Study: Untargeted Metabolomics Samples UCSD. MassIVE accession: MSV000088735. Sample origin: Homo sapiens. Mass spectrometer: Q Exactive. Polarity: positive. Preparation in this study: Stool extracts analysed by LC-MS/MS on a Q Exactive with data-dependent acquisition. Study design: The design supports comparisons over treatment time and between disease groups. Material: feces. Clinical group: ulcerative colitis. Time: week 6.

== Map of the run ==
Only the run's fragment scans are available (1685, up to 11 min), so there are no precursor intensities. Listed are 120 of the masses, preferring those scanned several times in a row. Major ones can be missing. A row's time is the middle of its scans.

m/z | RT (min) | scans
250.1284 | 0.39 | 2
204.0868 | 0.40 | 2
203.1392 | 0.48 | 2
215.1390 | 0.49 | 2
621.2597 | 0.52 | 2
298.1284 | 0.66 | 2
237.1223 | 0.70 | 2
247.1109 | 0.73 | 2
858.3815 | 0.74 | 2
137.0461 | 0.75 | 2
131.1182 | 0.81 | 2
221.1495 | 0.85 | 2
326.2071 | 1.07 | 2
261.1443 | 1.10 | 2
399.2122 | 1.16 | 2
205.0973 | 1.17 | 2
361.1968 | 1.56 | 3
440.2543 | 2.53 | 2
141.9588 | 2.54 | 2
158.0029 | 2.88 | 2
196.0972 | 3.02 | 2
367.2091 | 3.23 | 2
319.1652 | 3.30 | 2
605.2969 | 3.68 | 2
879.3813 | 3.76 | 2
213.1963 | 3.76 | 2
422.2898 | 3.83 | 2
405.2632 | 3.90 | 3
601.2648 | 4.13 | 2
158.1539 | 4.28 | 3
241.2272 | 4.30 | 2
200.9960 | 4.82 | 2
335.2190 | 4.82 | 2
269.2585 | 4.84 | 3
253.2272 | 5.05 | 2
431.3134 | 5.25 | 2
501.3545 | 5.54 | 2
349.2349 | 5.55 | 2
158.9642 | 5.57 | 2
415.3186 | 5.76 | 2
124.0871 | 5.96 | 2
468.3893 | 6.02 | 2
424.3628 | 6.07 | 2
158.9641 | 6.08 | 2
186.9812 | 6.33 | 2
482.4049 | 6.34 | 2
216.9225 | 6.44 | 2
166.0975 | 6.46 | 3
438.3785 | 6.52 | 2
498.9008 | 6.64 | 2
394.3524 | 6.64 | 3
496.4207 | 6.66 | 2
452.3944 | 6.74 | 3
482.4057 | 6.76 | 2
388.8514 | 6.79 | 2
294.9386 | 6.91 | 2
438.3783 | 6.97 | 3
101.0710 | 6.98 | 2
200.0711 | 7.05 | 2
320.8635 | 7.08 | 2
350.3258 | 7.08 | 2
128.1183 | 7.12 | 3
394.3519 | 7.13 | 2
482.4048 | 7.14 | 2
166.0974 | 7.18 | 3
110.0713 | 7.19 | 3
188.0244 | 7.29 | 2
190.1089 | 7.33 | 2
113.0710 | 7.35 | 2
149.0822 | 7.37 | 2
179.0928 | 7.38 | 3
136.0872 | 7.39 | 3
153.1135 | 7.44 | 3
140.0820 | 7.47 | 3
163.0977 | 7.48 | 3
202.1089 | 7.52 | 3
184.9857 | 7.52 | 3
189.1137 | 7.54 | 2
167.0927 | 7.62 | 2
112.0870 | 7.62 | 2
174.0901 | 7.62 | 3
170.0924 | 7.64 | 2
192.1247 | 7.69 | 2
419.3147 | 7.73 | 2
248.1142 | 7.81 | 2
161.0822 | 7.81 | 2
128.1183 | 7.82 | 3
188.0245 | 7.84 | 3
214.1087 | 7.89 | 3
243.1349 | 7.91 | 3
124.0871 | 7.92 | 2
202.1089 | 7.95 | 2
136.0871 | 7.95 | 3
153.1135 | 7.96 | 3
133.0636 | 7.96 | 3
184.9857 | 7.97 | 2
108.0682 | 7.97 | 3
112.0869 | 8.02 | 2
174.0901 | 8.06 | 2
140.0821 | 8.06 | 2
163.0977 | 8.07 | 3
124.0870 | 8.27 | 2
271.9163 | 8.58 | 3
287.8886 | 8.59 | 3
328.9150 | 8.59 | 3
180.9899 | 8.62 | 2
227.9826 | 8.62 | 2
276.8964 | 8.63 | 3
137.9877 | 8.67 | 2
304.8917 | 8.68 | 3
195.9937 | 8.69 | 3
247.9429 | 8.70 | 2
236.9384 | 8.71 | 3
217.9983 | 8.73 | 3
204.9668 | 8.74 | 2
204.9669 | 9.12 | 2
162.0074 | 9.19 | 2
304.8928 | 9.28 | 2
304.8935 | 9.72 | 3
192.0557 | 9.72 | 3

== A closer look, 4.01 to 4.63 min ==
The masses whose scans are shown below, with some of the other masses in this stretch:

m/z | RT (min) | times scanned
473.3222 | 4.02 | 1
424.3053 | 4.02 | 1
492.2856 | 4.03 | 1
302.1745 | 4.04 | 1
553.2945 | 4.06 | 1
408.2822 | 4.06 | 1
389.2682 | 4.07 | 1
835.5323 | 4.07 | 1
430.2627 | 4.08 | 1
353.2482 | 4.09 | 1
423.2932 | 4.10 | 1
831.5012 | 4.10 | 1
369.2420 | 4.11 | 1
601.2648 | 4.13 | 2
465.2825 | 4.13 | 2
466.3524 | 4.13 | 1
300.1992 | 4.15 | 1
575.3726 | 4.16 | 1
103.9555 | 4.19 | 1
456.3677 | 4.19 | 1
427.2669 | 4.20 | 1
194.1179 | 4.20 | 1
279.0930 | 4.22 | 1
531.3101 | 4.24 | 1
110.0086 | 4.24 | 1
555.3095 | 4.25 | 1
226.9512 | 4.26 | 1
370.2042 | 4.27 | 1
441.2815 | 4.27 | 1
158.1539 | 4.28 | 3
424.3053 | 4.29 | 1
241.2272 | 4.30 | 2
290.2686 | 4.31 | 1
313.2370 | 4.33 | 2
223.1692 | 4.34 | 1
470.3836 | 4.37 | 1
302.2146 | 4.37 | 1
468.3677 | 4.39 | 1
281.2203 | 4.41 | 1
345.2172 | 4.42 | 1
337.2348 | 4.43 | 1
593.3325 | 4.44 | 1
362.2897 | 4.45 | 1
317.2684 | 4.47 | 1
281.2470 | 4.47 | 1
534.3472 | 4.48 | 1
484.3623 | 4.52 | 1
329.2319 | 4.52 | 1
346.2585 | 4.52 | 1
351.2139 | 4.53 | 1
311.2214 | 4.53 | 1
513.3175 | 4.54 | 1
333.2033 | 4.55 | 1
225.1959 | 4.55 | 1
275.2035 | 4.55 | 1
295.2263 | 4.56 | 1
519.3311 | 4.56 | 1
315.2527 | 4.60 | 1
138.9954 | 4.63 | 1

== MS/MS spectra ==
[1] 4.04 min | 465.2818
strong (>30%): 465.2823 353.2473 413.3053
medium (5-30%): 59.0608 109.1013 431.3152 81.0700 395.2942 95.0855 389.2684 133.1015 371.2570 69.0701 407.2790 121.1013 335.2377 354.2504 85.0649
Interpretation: Ion formula probably C24H42NaO7+. Another ion of the same compound would help confirm this.
Fragment ions: 69.0701 C5H9+ | 81.0700 C6H9+ | 85.0649 C5H9O+ | 95.0855 C7H11+ | 109.1013 C8H13+ | 121.1013 C9H13+ | 133.1015 C10H13+ | 371.2570 C22H36NaO3+ loss of C2H6O4 | 389.2684 C24H37O4+ | 407.2790 C24H39O5+ | 465.2823 precursor

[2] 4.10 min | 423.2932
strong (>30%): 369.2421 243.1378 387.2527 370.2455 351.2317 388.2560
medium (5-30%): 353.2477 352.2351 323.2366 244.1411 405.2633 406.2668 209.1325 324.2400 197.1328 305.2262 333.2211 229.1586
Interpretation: Tentatively 3a-7,12-diketo-cholanic-acid, CC(CCC(=O)O)C1CCC2C3C(=O)CC4CC(O)CCC4(C)C3CC(=O)C12C or a related isomer (C24H36O5, [M+NH4]+). Class: Steroids and steroid derivatives. What was isolated is the M+1 isotope of that ion.

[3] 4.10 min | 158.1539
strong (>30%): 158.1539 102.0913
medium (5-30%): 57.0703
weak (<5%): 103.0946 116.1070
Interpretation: Likely formula C9H19NO ([M+H]+, ion C9H20NO+).
Fragment ions: 57.0703 C4H9+ | 102.0913 C5H12NO+ loss of C4H8 | 158.1539 precursor

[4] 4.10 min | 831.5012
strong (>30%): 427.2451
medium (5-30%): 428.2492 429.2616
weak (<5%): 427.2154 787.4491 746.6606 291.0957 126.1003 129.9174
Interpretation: The ion is C48H72NaO10+. Class: Benzene and substituted derivatives.
Fragment ions: 427.2451 C24H36NaO5+ | 429.2616 C24H38NaO5+

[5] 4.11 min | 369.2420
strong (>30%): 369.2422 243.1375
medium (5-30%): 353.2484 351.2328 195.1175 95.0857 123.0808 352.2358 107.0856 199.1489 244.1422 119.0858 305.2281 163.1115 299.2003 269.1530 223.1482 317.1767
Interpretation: The ion is C24H33O3+.
Fragment ions: 95.0857 C7H11+ | 107.0856 C8H11+ | 119.0858 C9H11+ | 123.0808 C8H11O+ | 163.1115 C11H15O+ | 195.1175 C15H15+ | 199.1489 C15H19+ | 223.1482 C17H19+ | 243.1375 C16H19O2+ | 269.1530 C18H21O2+ | 299.2003 C20H27O2+ loss of C4H6O | 351.2328 C24H31O2+ loss of H2O | 369.2422 precursor

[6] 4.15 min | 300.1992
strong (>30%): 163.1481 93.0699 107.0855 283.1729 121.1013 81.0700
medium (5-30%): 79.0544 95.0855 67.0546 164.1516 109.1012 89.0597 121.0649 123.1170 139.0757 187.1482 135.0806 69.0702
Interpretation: The ion is C16H30NO2S+.
Fragment ions: 67.0546 C5H7+ | 69.0702 C5H9+ | 79.0544 C6H7+ | 81.0700 C6H9+ | 93.0699 C7H9+ | 95.0855 C7H11+ | 107.0855 C8H11+ | 109.1012 C8H13+ | 121.0649 C8H9O+ | 121.1013 C9H13+ | 123.1170 C9H15+ | 135.0806 C9H11O+ | 139.0757 C8H11O2+ | 163.1481 C12H19+ | 187.1482 C14H19+ | 283.1729 C16H27O2S+ loss of NH3

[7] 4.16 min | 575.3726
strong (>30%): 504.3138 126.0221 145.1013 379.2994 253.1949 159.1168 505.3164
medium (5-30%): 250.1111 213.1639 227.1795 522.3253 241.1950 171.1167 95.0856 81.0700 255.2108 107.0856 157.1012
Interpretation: Tentatively CC(CCCC(C)C1CCC2C3C(O)CC4CC(O)CCC4(C)C3CC(O)C12C)C(=O)NCCS(=O)(=O)O or a related isomer (C29H51NO7S, [M+NH4]+). Class: Steroids and steroid derivatives.
Fragment ions: 81.0700 C6H9+ | 95.0856 C7H11+ | 107.0856 C8H11+ | 126.0221 C2H8NO3S+ | 145.1013 C11H13+ | 157.1012 C12H13+ | 159.1168 C12H15+ | 171.1167 C13H15+ | 213.1639 C16H21+ | 227.1795 C17H23+ | 241.1950 C18H25+ | 250.1111 C10H20NO4S+ | 253.1949 C19H25+ | 255.2108 C19H27+ | 504.3138 C29H46NO4S+ | 522.3253 C29H48NO5S+ loss of 2 H2O + NH3
Possible structures for C29H51NO7S [M+NH4]+ (probability): CC(CCCC(C)C1CCC2C3C(O)CC4CC(O)CCC4(C)C3CC(O)C12C)C(=O)NCCS(=O)(=O)O (27%) | CC(CCCC(C)C1CCC2C3C(O)CC4CC(O)CC(O)C4(C)C3CCC12C)C(=O)NCCS(=O)(=O)O (3%) | not listed (70%)

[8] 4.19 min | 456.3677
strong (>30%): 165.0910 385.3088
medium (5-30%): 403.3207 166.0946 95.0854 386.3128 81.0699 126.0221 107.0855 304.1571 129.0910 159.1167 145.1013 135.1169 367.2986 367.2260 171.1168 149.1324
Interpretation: Likely CC(CCC(O)CCO)C1CCC2C3C(O)CC4CC(O)CCC4(C)C3CC(O)C12C or a close isomer (C26H46O5, [M+NH4]+). Class: Steroids and steroid derivatives.
Fragment ions: 81.0699 C6H9+ | 95.0854 C7H11+ | 107.0855 C8H11+ | 129.0910 C7H13O2+ | 135.1169 C10H15+ | 145.1013 C11H13+ | 149.1324 C11H17+ | 159.1167 C12H15+ | 165.0910 C10H13O2+ | 171.1168 C13H15+ | 367.2986 C26H39O+ | 403.3207 C26H43O3+ loss of 2 H2O + NH3

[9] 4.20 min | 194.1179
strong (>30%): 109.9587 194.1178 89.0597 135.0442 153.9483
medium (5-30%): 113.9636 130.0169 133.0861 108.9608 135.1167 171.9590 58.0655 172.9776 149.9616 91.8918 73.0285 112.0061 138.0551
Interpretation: Ion formula probably C11H16NO2+. Some main peaks are unassigned, so the spectrum may be mixed.

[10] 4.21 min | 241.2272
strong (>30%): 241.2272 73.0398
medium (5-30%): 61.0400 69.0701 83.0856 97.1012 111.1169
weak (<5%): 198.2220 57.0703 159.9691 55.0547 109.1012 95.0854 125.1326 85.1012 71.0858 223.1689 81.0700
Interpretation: Likely formula C14H28N2O ([M+H]+, ion C14H29N2O+).
Fragment ions: 55.0547 C4H7+ | 57.0703 C4H9+ | 69.0701 C5H9+ | 73.0398 C2H5N2O+ | 83.0856 C6H11+ | 97.1012 C7H13+ | 111.1169 C8H15+ | 198.2220 C13H28N+ loss of HNCO | 241.2272 precursor
Possible structures for C14H28N2O [M+H]+ (probability): 4-undecylimidazolidin-2-one, CCCCCCCCCCCC1CNC(=O)N1 (8%) | 5,5-dipentyl-1,3-diazinan-2-one, CCCCCC1(CCCCC)CNC(=O)NC1 (7%) | 4,5,6-tri(propan-2-yl)-1,3-diazepan-2-one, CC(C)C1CNC(=O)NC(C(C)C)C1C(C)C (4%) | CCCCCC1(CCCCC)CCNC(=O)N1 (in silico) (3%) | not listed (78%)

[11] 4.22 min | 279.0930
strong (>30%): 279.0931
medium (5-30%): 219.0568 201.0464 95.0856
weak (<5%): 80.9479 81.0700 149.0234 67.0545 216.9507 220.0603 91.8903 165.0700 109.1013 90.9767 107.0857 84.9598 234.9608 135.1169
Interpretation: Ion formula probably C18H16OP+. This scan alone may not settle the call.

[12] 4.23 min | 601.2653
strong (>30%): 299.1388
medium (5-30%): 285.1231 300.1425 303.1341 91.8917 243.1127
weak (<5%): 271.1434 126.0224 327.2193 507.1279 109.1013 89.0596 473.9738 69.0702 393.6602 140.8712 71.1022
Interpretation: The ion is C33H37N4O7+. Class: Tetrapyrroles and derivatives.
Fragment ions: 243.1127 C14H15N2O2+ | 271.1434 C16H19N2O2+ | 285.1231 C16H17N2O3+ | 299.1388 C17H19N2O3+ | 303.1341 C16H19N2O4+

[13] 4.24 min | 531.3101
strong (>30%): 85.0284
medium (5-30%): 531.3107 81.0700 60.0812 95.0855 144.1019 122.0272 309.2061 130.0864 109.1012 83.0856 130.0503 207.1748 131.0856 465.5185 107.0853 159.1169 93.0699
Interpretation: Ion formula probably C26H47N2O7S+. Another ion of the same compound would help confirm this.
Fragment ions: 60.0812 C3H10N+ | 81.0700 C6H9+ | 83.0856 C6H11+ | 85.0284 C4H5O2+ | 93.0699 C7H9+ | 95.0855 C7H11+ | 107.0853 C8H11+ | 109.1012 C8H13+ | 122.0272 C3H8NO2S+ | 130.0503 C5H8NO3+ | 130.0864 C6H12NO2+ | 131.0856 C10H11+ | 144.1019 C7H14NO2+ | 159.1169 C12H15+ | 207.1748 C14H23O+ | 309.2061 C18H29O4+ | 531.3107 precursor

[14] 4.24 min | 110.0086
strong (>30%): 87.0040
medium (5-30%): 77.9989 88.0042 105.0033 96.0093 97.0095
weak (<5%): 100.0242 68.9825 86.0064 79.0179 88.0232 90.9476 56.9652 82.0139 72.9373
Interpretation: Probably not a sample metabolite as such: magnesium adduct ion, MgC3H4NO2+.

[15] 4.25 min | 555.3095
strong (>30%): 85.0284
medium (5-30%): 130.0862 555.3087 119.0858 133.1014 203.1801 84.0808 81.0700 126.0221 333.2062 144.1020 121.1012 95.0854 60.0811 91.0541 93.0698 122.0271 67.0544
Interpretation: Ranked ion formulas (unconfirmed): C28H47N2O7S+ 0.67. Assuming C28H47N2O7S+: fragments: 333.2062 C20H29O4+, 203.1801 C15H23+, 144.1020 C7H14NO2+, 133.1014 C10H13+, 130.0862 C6H12NO2+, 126.0221 C2H8NO3S+, 122.0271 C3H8NO2S+, 121.1012 C9H13+, 119.0858 C9H11+, 95.0854 C7H11+, 93.0698 C7H9+, 91.0541 C7H7+, 85.0284 C4H5O2+, 84.0808 C5H10N+, 81.0700 C6H9+, 67.0544 C5H7+, 60.0811 C3H10N+. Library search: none.

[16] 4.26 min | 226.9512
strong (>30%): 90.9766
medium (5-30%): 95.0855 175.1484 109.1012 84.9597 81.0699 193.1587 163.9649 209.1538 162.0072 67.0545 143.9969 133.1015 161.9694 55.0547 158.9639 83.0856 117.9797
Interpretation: Reads as salt cluster ion.

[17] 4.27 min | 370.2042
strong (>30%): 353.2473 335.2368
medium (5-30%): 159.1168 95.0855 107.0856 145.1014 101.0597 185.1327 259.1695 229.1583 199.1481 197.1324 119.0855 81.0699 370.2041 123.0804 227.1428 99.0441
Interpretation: Likely formula C19H31NO4S ([M+H]+, ion C19H32NO4S+). This scan alone may not settle the call.
Fragment ions: 81.0699 C6H9+ | 95.0855 C7H11+ | 99.0441 C5H7O2+ | 101.0597 C5H9O2+ | 107.0856 C8H11+ | 119.0855 C9H11+ | 123.0804 C8H11O+ | 145.1014 C11H13+ | 159.1168 C12H15+ | 185.1327 C14H17+ | 197.1324 C15H17+ | 199.1481 C15H19+ | 227.1428 C16H19O+ | 229.1583 C16H21O+ | 259.1695 C17H23O2+ | 370.2041 precursor

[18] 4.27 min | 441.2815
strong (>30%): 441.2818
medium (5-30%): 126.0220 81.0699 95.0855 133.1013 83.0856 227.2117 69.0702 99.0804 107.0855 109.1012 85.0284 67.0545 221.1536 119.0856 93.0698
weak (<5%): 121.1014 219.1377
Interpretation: Small ions: 133.1013 C10H13+, 121.1014 C9H13+, 119.0856 C9H11+, 109.1012 C8H13+, 107.0855 C8H11+, 99.0804 C6H11O+, 95.0855 C7H11+, 93.0698 C7H9+, 85.0284 C4H5O2+, 83.0856 C6H11+, 81.0699 C6H9+, 69.0702 C5H9+, 67.0545 C5H7+. No formula scored well. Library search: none.

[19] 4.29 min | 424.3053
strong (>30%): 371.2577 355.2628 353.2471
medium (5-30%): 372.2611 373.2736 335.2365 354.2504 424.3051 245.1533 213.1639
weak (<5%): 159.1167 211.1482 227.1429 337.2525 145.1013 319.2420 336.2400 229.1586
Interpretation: Likely 3-Dehydrocholic acid, CC(CCC(=O)O)C1CCC2C3C(O)CC4CC(=O)CCC4(C)C3CC(O)C12C or a close isomer (C24H38O5, [M+NH4]+). Class: Steroids and steroid derivatives.
Fragment ions: 145.1013 C11H13+ | 159.1167 C12H15+ | 211.1482 C16H19+ | 213.1639 C16H21+ | 227.1429 C16H19O+ | 335.2365 C24H31O+ | 353.2471 C24H33O2+ | 371.2577 C24H35O3+ loss of 2 H2O + NH3 | 424.3051 precursor
Possible structures for C24H38O5 [M+NH4]+ (probability): 3-Dehydrocholic acid, CC(CCC(=O)O)C1CCC2C3C(O)CC4CC(=O)CCC4(C)C3CC(O)C12C (38%) | not listed (62%)

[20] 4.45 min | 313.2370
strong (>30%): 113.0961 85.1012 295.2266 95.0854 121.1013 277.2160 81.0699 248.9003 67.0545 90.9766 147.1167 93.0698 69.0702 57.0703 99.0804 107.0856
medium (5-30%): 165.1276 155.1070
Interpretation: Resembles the [M+H-H2O]+ spectrum of FA 18:1;O2 (m/z 297.2424); the precursor differs by +O. That gives C18H33O4+. The scaffold is a hypothesis.
Fragment ions: 57.0703 C4H9+ | 67.0545 C5H7+ | 69.0702 C5H9+ | 81.0699 C6H9+ | 85.1012 C6H13+ | 93.0698 C7H9+ | 95.0854 C7H11+ | 99.0804 C6H11O+ | 107.0856 C8H11+ | 113.0961 C7H13O+ | 121.1013 C9H13+ | 147.1167 C11H15+ | 165.1276 C11H17O+ | 277.2160 C18H29O2+ loss of 2 H2O | 295.2266 C18H31O3+ loss of H2O

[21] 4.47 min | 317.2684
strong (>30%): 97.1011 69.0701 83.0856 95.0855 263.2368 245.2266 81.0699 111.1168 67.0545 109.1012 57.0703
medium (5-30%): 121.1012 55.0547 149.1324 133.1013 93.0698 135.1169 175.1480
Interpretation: Likely formula C18H36O4 ([M+H]+, ion C18H37O4+). Class: Fatty Acyls.
Fragment ions: 55.0547 C4H7+ | 57.0703 C4H9+ | 67.0545 C5H7+ | 69.0701 C5H9+ | 81.0699 C6H9+ | 83.0856 C6H11+ | 93.0698 C7H9+ | 95.0855 C7H11+ | 97.1011 C7H13+ | 109.1012 C8H13+ | 111.1168 C8H15+ | 121.1012 C9H13+ | 133.1013 C10H13+ | 135.1169 C10H15+ | 149.1324 C11H17+ | 245.2266 C18H29+ | 263.2368 C18H31O+ loss of 3 H2O

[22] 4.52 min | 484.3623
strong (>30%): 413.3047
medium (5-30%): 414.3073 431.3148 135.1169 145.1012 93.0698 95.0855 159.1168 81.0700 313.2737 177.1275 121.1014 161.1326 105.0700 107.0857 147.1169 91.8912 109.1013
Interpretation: Likely formula C27H46O6 ([M+NH4]+, ion C27H50NO6+). Class: Steroids and steroid derivatives.
Fragment ions: 81.0700 C6H9+ | 93.0698 C7H9+ | 95.0855 C7H11+ | 105.0700 C8H9+ | 107.0857 C8H11+ | 109.1013 C8H13+ | 121.1014 C9H13+ | 135.1169 C10H15+ | 145.1012 C11H13+ | 147.1169 C11H15+ | 159.1168 C12H15+ | 161.1326 C12H17+ | 177.1275 C12H17O+ | 313.2737 C19H37O3+ | 413.3047 C27H41O3+ | 431.3148 C27H43O4+ loss of 2 H2O + NH3
Possible structures for C27H46O6 [M+NH4]+ (probability): CC(CCC(O)C(C)C(=O)O)C1CCC2C3C(O)CC4CC(O)CCC4(C)C3CC(O)C12C (13%) | CC(CCCC(C)(O)C(=O)O)C1CCC2C3C(O)CC4CC(O)CCC4(C)C3CC(O)C12C (11%) | CC(CCC(O)C(C)C(=O)O)C1C(O)CC2C3C(O)CC4CC(O)CCC4(C)C3CCC21C (3%) | not listed (73%)

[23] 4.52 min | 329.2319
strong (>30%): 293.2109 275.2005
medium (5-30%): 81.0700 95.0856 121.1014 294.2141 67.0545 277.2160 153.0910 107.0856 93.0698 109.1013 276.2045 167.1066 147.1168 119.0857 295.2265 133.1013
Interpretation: The ion is C18H33O5+. Class: Fatty Acyls.
Fragment ions: 67.0545 C5H7+ | 81.0700 C6H9+ | 93.0698 C7H9+ | 95.0856 C7H11+ | 107.0856 C8H11+ | 109.1013 C8H13+ | 119.0857 C9H11+ | 121.1014 C9H13+ | 133.1013 C10H13+ | 147.1168 C11H15+ | 153.0910 C9H13O2+ | 167.1066 C10H15O2+ | 275.2005 C18H27O2+ loss of 3 H2O | 293.2109 C18H29O3+ loss of 2 H2O

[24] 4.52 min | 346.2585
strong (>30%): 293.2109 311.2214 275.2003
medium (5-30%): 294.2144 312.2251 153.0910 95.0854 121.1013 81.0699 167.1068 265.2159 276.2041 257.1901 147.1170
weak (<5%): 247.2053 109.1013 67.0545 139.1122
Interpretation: Likely formula C18H32O5 ([M+NH4]+, ion C18H36NO5+). Class: Fatty Acyls.
Fragment ions: 67.0545 C5H7+ | 81.0699 C6H9+ | 95.0854 C7H11+ | 109.1013 C8H13+ | 121.1013 C9H13+ | 139.1122 C9H15O+ | 147.1170 C11H15+ | 153.0910 C9H13O2+ | 167.1068 C10H15O2+ | 247.2053 C17H27O+ | 257.1901 C18H25O+ | 265.2159 C17H29O2+ | 275.2003 C18H27O2+ | 293.2109 C18H29O3+ loss of 2 H2O + NH3 | 311.2214 C18H31O4+ loss of H2O + NH3

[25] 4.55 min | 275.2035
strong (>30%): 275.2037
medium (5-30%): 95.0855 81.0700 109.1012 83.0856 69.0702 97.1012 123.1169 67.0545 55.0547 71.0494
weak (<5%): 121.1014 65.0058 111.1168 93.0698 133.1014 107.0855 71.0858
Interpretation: Formula only (level 4): ion C15H31O2S+; adduct uncertain.
Fragment ions: 55.0547 C4H7+ | 65.0058 CH5OS+ | 67.0545 C5H7+ | 69.0702 C5H9+ | 71.0494 C4H7O+ | 71.0858 C5H11+ | 81.0700 C6H9+ | 83.0856 C6H11+ | 93.0698 C7H9+ | 95.0855 C7H11+ | 97.1012 C7H13+ | 107.0855 C8H11+ | 109.1012 C8H13+ | 111.1168 C8H15+ | 121.1014 C9H13+ | 123.1169 C9H15+ | 133.1014 C10H13+ | 275.2037 precursor

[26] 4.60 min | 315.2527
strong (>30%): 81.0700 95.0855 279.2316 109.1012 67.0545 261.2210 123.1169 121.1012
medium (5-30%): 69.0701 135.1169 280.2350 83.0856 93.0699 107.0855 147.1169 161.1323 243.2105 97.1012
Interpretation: Likely formula C18H34O4 ([M+H]+, ion C18H35O4+).
Fragment ions: 67.0545 C5H7+ | 69.0701 C5H9+ | 81.0700 C6H9+ | 83.0856 C6H11+ | 93.0699 C7H9+ | 95.0855 C7H11+ | 97.1012 C7H13+ | 107.0855 C8H11+ | 109.1012 C8H13+ | 121.1012 C9H13+ | 123.1169 C9H15+ | 135.1169 C10H15+ | 147.1169 C11H15+ | 161.1323 C12H17+ | 243.2105 C18H27+ | 261.2210 C18H29O+ loss of 3 H2O | 279.2316 C18H31O2+ loss of 2 H2O
Possible structures for C18H34O4 [M+H]+ (probability): 18-hydroxy-(9,10)-epoxy-octadecanoate, O=C(O)CCCCCCCC1OC1CCCCCCCCO (10%) | not listed (90%)

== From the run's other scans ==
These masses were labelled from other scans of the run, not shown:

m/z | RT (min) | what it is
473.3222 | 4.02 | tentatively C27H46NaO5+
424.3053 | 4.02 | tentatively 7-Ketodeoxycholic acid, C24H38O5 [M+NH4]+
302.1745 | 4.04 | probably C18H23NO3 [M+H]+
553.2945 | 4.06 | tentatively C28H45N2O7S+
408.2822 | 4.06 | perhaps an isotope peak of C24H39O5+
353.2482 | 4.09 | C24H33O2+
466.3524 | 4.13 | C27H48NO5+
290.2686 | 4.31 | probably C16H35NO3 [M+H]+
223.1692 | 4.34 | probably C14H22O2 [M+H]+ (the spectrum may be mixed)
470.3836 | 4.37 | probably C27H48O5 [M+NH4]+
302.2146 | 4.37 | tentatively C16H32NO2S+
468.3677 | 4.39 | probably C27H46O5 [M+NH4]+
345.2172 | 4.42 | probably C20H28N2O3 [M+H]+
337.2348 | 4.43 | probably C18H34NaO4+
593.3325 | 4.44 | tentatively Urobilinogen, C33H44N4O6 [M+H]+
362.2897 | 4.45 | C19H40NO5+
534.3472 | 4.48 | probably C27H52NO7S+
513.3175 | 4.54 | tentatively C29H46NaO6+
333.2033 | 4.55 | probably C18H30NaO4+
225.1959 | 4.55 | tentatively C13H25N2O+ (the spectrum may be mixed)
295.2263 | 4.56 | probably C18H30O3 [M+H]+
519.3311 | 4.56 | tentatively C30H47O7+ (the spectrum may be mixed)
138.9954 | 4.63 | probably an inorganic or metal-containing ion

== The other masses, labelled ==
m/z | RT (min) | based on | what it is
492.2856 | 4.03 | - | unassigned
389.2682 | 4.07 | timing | probably [M+H-H2O]+ of the molecule that gives 424.3053 (tentatively 7-Ketodeoxycholic acid)
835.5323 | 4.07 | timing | probably [2M+Na]+ of the molecule that gives 424.3053 (tentatively 7-Ketodeoxycholic acid)
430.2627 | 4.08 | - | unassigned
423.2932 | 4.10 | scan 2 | perhaps an isotope peak of C24H40NO5+
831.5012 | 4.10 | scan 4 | C48H72NaO10+
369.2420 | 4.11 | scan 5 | C24H33O3+
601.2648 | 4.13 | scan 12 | C33H37N4O7+
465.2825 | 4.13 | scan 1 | tentatively C24H42NaO7+
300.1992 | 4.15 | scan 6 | C16H30NO2S+
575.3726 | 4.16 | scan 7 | tentatively CC(CCCC(C)C1CCC2C3C(O)CC4CC(O)CCC4(C)C3CC(O)C12C)C(=O)NCCS(=O)(=O)O or an isomer, C29H51NO7S [M+NH4]+
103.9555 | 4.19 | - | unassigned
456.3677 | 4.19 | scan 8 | likely CC(CCC(O)CCO)C1CCC2C3C(O)CC4CC(O)CCC4(C)C3CC(O)C12C or an isomer, C26H46O5 [M+NH4]+
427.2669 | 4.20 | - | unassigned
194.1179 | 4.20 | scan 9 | tentatively C11H16NO2+ (the spectrum may be mixed)
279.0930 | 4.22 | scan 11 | tentatively C18H16OP+
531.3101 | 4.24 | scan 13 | tentatively C26H47N2O7S+
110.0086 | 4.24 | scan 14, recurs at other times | probably a magnesium adduct ion (perhaps background, or a peak's tail)
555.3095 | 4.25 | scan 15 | unassigned
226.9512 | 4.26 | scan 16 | probably a salt cluster ion
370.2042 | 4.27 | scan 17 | probably C19H31NO4S [M+H]+
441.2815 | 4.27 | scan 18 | unassigned
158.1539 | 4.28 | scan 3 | probably C9H19NO [M+H]+
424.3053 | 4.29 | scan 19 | likely 3-Dehydrocholic acid or an isomer, C24H38O5 [M+NH4]+
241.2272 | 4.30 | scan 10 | probably C14H28N2O [M+H]+
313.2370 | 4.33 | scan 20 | C18H33O4+
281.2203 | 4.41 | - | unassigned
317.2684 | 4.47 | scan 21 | probably C18H36O4 [M+H]+
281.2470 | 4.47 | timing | probably [M+H-2H2O]+ of the molecule that gives 317.2684 (C18H36O4)
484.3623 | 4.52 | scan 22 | probably C27H46O6 [M+NH4]+
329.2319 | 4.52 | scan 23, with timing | probably [M+H]+ of the molecule that gives 346.2585 (C18H32O5)
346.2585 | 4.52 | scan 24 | probably C18H32O5 [M+NH4]+
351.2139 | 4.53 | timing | probably [M+Na]+ of the molecule that gives 346.2585 (C18H32O5)
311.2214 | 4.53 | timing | probably [M+H-H2O]+ of the molecule that gives 346.2585 (C18H32O5)
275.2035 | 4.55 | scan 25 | C15H31O2S+
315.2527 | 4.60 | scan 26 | probably C18H34O4 [M+H]+

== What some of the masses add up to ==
- At 4.02 min, 3 masses probably come from one molecule, tentatively 7-Ketodeoxycholic acid (C24H38O5): 424.3053 [M+NH4]+, 389.2682 [M+H-H2O]+ and 835.5323 [2M+Na]+.
- At 4.47 min, 2 masses probably come from one molecule, C18H36O4: 317.2684 [M+H]+ and 281.2470 [M+H-2H2O]+.
- At 4.52 min, 4 masses probably come from one molecule, C18H32O5: 346.2585 [M+NH4]+, 329.2319 [M+H]+, 351.2139 [M+Na]+ and 311.2214 [M+H-H2O]+.